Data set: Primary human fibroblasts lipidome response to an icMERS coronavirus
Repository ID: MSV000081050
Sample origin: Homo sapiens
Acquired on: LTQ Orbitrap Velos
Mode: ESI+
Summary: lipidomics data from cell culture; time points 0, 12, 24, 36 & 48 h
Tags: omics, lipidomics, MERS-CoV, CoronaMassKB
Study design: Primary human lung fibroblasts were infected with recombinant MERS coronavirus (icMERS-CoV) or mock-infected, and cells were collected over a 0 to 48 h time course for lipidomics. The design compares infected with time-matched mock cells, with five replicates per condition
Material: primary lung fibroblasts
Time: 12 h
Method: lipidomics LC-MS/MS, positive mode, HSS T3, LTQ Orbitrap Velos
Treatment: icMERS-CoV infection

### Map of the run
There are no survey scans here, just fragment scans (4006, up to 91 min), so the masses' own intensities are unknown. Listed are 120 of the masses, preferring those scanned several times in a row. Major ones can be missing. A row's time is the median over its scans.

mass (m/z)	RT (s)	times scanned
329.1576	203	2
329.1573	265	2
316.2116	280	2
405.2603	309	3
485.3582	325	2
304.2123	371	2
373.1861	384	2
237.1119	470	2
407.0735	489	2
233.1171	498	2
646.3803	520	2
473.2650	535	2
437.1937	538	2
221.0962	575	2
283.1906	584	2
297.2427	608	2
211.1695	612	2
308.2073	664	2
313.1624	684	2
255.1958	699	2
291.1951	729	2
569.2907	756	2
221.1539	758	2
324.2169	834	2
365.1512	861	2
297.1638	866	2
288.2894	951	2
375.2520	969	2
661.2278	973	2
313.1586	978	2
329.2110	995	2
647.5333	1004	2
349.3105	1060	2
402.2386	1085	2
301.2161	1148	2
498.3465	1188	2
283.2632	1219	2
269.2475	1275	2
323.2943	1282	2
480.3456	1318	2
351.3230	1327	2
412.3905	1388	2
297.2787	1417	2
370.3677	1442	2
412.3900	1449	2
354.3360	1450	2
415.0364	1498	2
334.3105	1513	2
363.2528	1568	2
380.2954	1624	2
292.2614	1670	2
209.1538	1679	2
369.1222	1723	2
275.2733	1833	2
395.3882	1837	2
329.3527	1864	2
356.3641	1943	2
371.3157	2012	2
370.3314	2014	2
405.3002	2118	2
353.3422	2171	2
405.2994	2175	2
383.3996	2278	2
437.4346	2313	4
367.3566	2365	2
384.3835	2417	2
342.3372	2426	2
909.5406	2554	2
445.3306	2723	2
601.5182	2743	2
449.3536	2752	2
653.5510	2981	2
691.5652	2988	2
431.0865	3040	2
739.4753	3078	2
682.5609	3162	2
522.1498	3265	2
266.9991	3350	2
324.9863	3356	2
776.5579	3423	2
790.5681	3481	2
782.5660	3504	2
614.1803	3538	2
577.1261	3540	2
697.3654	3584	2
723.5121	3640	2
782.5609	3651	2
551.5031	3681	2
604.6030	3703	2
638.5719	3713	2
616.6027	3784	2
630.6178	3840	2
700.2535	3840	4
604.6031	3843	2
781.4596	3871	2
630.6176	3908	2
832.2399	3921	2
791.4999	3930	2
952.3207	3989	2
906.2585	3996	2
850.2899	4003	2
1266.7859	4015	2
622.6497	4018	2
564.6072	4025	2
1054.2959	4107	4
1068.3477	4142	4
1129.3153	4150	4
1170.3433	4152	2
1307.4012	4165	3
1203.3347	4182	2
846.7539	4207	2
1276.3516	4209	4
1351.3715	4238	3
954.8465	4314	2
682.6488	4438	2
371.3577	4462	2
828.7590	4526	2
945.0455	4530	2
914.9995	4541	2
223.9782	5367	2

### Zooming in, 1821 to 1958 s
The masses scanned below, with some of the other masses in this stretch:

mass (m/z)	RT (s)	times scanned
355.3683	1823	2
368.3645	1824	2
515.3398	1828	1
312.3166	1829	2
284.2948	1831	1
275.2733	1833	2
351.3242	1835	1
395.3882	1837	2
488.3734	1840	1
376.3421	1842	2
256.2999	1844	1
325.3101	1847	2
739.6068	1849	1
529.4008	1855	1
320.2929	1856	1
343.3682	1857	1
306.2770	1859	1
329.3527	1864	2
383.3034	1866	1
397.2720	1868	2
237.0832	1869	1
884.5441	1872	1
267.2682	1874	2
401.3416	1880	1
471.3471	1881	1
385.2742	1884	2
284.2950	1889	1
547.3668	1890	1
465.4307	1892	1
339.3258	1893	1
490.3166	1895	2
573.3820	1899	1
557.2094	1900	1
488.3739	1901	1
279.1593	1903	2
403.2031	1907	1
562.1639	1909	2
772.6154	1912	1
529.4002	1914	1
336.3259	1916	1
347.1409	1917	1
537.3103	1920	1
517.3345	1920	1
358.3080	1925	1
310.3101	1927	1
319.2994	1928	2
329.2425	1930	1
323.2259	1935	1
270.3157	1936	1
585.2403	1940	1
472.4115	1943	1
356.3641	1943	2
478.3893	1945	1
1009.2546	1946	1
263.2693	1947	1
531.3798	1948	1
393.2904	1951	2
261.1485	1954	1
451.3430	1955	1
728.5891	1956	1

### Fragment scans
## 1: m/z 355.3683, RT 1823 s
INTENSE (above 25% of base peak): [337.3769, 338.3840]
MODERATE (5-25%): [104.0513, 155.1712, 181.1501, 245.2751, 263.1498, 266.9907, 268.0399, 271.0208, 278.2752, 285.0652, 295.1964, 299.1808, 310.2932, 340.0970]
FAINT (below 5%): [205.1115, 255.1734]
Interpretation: Likely siloxane background ion. A better scan would help confirm this.

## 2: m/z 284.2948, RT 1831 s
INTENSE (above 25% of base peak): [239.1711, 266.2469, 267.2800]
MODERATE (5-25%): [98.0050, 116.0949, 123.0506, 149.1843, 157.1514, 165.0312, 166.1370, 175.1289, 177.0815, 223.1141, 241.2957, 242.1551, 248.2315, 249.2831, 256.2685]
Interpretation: Best ion formula, uncertain: C18H38NO+. Some main peaks are unassigned, so the spectrum may be mixed.

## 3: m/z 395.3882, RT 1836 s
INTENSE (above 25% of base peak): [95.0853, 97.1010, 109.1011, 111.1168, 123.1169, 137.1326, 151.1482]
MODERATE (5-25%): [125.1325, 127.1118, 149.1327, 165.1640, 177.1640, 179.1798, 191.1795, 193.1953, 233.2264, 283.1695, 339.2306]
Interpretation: Ion C26H51O2+, likely [M+H]+ of C26H50O2; structure open.
Peak assignments: 95.0853 C7H11+ | 97.1010 C7H13+ | 109.1011 C8H13+ | 111.1168 C8H15+ | 123.1169 C9H15+ | 125.1325 C9H17+ | 127.1118 C8H15O+ | 137.1326 C10H17+ | 149.1327 C11H17+ | 151.1482 C11H19+ | 165.1640 C12H21+ | 177.1640 C13H21+ | 179.1798 C13H23+ | 191.1795 C14H23+ | 193.1953 C14H25+

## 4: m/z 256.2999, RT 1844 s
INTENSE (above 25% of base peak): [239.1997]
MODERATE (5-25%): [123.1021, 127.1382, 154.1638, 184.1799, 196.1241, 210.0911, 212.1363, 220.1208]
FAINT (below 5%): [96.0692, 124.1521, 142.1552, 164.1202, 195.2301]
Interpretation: Best ion formula, uncertain: C17H38N+. Some main peaks are unassigned, so the spectrum may be mixed.

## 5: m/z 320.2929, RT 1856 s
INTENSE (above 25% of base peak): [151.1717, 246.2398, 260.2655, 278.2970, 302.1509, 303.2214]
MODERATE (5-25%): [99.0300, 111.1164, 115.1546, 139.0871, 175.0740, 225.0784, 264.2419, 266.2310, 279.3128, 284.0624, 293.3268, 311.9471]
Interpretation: Best ion formula, uncertain: C19H39NNaO+. Another ion of the same compound would help confirm this. Some main peaks are unassigned, so the spectrum may be mixed.

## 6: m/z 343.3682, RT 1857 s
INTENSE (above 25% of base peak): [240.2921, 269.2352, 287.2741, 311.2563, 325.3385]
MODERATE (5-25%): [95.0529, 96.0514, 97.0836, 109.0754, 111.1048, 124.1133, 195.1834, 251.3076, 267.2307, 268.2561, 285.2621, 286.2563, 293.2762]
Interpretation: Low-mass fragments fit 109.0754 C6H9N2+.

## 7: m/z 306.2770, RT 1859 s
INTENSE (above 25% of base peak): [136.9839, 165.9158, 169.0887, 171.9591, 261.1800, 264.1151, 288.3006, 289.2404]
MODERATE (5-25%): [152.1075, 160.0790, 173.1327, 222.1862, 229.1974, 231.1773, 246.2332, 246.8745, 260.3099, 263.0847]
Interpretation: Best ion formula, uncertain: C18H37NNaO+. Another ion of the same compound would help confirm this. Some main peaks are unassigned, so the spectrum may be mixed.

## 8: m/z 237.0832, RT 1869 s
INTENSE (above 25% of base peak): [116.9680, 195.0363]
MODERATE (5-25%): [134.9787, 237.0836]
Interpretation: Likely inorganic or metal-containing ion.

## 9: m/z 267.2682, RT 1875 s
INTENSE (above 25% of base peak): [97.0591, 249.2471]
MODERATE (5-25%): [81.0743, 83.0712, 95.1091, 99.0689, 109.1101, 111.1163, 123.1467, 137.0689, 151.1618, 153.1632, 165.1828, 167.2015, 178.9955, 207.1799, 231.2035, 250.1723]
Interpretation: Best ion formula, uncertain: C18H35O+. Some main peaks are unassigned, so the spectrum may be mixed.

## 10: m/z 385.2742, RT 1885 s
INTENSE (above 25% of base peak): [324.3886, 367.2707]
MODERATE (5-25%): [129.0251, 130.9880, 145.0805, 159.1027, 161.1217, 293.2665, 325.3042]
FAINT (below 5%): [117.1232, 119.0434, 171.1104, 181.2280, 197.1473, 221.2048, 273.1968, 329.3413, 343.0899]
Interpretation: Best ion formula, uncertain: C25H37O3+. A better scan would help confirm this. Some main peaks are unassigned, so the spectrum may be mixed.

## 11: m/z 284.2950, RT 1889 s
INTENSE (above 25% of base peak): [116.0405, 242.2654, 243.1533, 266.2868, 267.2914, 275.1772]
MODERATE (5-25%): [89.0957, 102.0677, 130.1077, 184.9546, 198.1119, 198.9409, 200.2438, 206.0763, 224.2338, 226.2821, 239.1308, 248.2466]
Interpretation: Best ion formula, uncertain: C18H38NO+.

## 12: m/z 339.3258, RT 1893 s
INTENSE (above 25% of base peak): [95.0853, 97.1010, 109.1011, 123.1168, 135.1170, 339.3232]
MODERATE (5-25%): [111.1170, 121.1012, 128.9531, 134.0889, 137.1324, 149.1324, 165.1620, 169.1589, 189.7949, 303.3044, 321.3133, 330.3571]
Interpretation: Losses from the precursor: 2 H2O to 303.3044. Candidate ion formulas, none certain: C22H43O2+, score 0.93. If right, neutral C22H42O2, [M+H]+. Assuming C22H43O2+: assigned ions: 303.3044 C22H39+, 169.1589 C11H21O+, 149.1324 C11H17+, 137.1324 C10H17+, 135.1170 C10H15+, 123.1168 C9H15+, 121.1012 C9H13+, 111.1170 C8H15+, 109.1011 C8H13+, 97.1010 C7H13+, 95.0853 C7H11+.

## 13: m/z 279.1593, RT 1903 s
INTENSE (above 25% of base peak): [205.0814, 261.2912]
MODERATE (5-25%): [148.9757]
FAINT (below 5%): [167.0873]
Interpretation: The ion is C16H23O4+. A better scan would help confirm this. Some main peaks are unassigned, so the spectrum may be mixed.

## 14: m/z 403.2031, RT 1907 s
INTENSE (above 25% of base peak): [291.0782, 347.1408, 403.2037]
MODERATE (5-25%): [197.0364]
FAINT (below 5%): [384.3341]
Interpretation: Best ion formula, uncertain: C23H32O4P+.
Peak assignments: 197.0364 C9H10O3P+ | 291.0782 C15H16O4P+ | 347.1408 C19H24O4P+ loss of C4H8 | 403.2037 C23H32O4P+ precursor
Chance of each structure for C23H31O4P [M+H]+: Cc1cc2c(c(C(C)(C)C)c1)OP(=O)(O)Oc1c(cc(C)cc1C(C)(C)C)C2, p=16% | something else, p=84%

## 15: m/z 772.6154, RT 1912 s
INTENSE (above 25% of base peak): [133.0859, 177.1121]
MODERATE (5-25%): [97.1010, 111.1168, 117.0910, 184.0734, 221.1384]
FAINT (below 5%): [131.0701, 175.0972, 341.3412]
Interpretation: [M+NH4]+ of C40H82O12; a weak lead is CCCCCCCCCCCCCCCCCCOCCOCCOCCOCCOCCOCCOCCOCCOCCOCCOCCO or something close to it.
Peak assignments: 97.1010 C7H13+ | 111.1168 C8H15+ | 117.0910 C6H13O2+ | 131.0701 C6H11O3+ | 133.0859 C6H13O3+ | 177.1121 C8H17O4+ | 221.1384 C10H21O5+ | 341.3412 C22H45O2+

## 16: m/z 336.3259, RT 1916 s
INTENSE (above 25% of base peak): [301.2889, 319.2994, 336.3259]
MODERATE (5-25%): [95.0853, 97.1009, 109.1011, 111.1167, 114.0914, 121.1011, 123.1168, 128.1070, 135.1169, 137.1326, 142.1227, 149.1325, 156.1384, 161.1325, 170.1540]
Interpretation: The ion is C22H42NO+.
Peak assignments: 95.0853 C7H11+ | 97.1009 C7H13+ | 109.1011 C8H13+ | 111.1167 C8H15+ | 114.0914 C6H12NO+ | 121.1011 C9H13+ | 123.1168 C9H15+ | 128.1070 C7H14NO+ | 135.1169 C10H15+ | 137.1326 C10H17+ | 142.1227 C8H16NO+ | 149.1325 C11H17+ | 156.1384 C9H18NO+ | 161.1325 C12H17+ | 170.1540 C10H20NO+ | 301.2889 C22H37+ loss of H2O + NH3 | 319.2994 C22H39O+ loss of NH3 | 336.3259 C22H42NO+ precursor

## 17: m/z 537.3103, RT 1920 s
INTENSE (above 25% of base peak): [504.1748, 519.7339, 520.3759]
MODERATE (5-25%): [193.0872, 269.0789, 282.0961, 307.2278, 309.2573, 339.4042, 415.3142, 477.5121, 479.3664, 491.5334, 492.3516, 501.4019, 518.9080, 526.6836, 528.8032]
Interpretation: Best ion formula, uncertain: C31H47NaO4P+. Another ion of the same compound would help confirm this.

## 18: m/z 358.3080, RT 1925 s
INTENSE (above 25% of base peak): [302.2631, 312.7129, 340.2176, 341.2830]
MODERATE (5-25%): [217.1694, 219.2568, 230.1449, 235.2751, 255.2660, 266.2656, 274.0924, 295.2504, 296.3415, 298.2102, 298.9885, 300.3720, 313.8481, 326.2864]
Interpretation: Best ion formula, uncertain: C22H41NNaO+. Another ion of the same compound would help confirm this.

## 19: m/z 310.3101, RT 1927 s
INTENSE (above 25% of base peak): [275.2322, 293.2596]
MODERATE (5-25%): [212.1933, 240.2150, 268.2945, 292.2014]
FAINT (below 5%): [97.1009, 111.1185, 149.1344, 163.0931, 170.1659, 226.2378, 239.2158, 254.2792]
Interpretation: Best ion formula, uncertain: C20H40NO+. A better scan would help confirm this. Some main peaks are unassigned, so the spectrum may be mixed.

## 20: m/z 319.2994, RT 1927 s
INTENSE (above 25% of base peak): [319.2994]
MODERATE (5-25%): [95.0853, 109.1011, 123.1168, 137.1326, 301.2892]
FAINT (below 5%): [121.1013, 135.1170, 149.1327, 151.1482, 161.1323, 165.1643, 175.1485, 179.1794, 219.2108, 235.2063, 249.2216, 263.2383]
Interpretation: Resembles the [M+H-H2O]+ spectrum of FA 18:2 (m/z 263.2369); the precursor differs by +C4H8. That gives C22H39O+. Likely change: C4H8 more (longer chain). The formula is firmer than the structure.
Peak assignments: 95.0853 C7H11+ | 109.1011 C8H13+ | 121.1013 C9H13+ | 123.1168 C9H15+ | 135.1170 C10H15+ | 137.1326 C10H17+ | 149.1327 C11H17+ | 151.1482 C11H19+ | 161.1323 C12H17+ | 165.1643 C12H21+ | 175.1485 C13H19+ | 179.1794 C13H23+ | 219.2108 C16H27+ | 235.2063 C16H27O+ loss of C6H12 | 301.2892 C22H37+ loss of H2O | 319.2994 C22H39O+ precursor

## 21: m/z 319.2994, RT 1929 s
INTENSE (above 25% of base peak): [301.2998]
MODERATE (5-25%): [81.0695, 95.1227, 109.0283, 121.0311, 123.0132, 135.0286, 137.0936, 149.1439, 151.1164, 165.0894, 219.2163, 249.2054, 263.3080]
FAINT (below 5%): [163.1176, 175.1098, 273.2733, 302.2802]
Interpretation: The ion is C22H39O+. A better scan would help confirm this. Some main peaks are unassigned, so the spectrum may be mixed.

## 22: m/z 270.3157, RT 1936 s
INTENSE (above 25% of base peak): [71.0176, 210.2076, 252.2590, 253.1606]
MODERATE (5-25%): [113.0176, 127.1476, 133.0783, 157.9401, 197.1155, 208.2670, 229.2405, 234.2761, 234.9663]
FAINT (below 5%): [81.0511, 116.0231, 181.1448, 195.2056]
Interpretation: The ion is C18H40N+. Some main peaks are unassigned, so the spectrum may be mixed.

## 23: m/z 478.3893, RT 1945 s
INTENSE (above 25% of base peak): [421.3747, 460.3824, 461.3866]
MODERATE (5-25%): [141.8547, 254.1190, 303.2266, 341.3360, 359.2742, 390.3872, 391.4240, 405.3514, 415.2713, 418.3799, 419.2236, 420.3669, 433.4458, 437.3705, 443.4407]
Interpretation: Best ion formula, uncertain: C29H52NO4+.

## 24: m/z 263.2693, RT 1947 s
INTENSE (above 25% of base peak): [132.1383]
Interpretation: Best ion formula, uncertain: C14H35N2O2+.
Peak assignments: 132.1383 C7H18NO+

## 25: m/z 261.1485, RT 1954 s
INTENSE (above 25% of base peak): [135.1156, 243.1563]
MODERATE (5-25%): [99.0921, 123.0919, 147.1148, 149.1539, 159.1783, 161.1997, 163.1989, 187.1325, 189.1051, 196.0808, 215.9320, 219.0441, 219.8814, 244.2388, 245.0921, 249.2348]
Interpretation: Best ion formula, uncertain: C16H21O3+. Another ion of the same compound would help confirm this. Some main peaks are unassigned, so the spectrum may be mixed.

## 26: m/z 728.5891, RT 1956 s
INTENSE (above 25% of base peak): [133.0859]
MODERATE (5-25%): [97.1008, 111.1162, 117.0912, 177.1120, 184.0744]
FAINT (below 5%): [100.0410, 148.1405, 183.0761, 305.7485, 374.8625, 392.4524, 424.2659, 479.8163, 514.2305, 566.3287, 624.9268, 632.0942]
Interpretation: Low-mass fragments fit 133.0859 C6H13O3+, 117.0912 C6H13O2+, 111.1162 C8H15+, 97.1008 C7H13+. Often a marker: 133.0859 (polyethylene glycol unit); isomers are possible.

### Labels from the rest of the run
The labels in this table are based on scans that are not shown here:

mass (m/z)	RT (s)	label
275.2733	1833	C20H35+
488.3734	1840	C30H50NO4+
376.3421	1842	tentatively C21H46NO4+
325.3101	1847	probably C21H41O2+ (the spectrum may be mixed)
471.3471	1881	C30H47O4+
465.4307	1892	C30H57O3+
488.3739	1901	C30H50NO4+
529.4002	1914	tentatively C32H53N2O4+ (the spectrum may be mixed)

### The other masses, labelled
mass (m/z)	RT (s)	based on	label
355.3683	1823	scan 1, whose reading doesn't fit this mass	not assigned
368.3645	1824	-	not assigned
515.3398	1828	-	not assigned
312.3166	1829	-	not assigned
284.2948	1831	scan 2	tentatively C18H38NO+ (the spectrum may be mixed)
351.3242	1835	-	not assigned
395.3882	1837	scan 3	probably C26H50O2 [M+H]+
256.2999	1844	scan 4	tentatively C17H38N+ (the spectrum may be mixed)
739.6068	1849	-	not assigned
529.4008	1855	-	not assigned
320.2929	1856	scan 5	tentatively C19H39NNaO+ (the spectrum may be mixed)
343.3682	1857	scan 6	not assigned
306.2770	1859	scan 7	tentatively C18H37NNaO+ (the spectrum may be mixed)
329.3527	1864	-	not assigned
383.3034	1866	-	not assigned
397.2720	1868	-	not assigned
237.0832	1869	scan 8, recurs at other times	probably an inorganic or metal-containing ion (perhaps background, or a peak's tail)
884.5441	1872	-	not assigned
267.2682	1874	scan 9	tentatively C18H35O+ (the spectrum may be mixed)
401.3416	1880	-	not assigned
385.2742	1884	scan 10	tentatively C25H37O3+ (the spectrum may be mixed)
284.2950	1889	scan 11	tentatively C18H38NO+
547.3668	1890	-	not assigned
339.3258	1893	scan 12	not assigned
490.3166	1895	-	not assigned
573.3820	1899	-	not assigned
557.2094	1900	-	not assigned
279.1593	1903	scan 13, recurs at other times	probably C16H23O4+ (the spectrum may be mixed) (perhaps background, or a peak's tail)
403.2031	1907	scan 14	tentatively C23H32O4P+
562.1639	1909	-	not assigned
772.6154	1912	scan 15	tentatively CCCCCCCCCCCCCCCCCCOCCOCCOCCOCCOCCOCCOCCOCCOCCOCCOCCO or an isomer, C40H82O12 [M+NH4]+, usually a lab contaminant
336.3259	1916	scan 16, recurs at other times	C22H42NO+ (perhaps background, or a peak's tail)
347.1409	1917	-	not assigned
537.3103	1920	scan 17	tentatively C31H47NaO4P+
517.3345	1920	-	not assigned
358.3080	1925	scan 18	tentatively C22H41NNaO+
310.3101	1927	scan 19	tentatively C20H40NO+ (the spectrum may be mixed)
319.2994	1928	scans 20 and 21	C22H39O+
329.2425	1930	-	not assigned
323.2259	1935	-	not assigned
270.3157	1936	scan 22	probably C18H40N+ (the spectrum may be mixed)
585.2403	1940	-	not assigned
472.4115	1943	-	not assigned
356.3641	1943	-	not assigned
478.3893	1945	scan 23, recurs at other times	tentatively C29H52NO4+ (perhaps background, or a peak's tail)
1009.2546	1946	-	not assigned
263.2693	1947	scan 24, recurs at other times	tentatively C14H35N2O2+ (perhaps background, or a peak's tail)
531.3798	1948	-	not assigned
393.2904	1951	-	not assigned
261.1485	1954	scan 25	tentatively C16H21O3+ (the spectrum may be mixed)
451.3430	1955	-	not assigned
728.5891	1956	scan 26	not assigned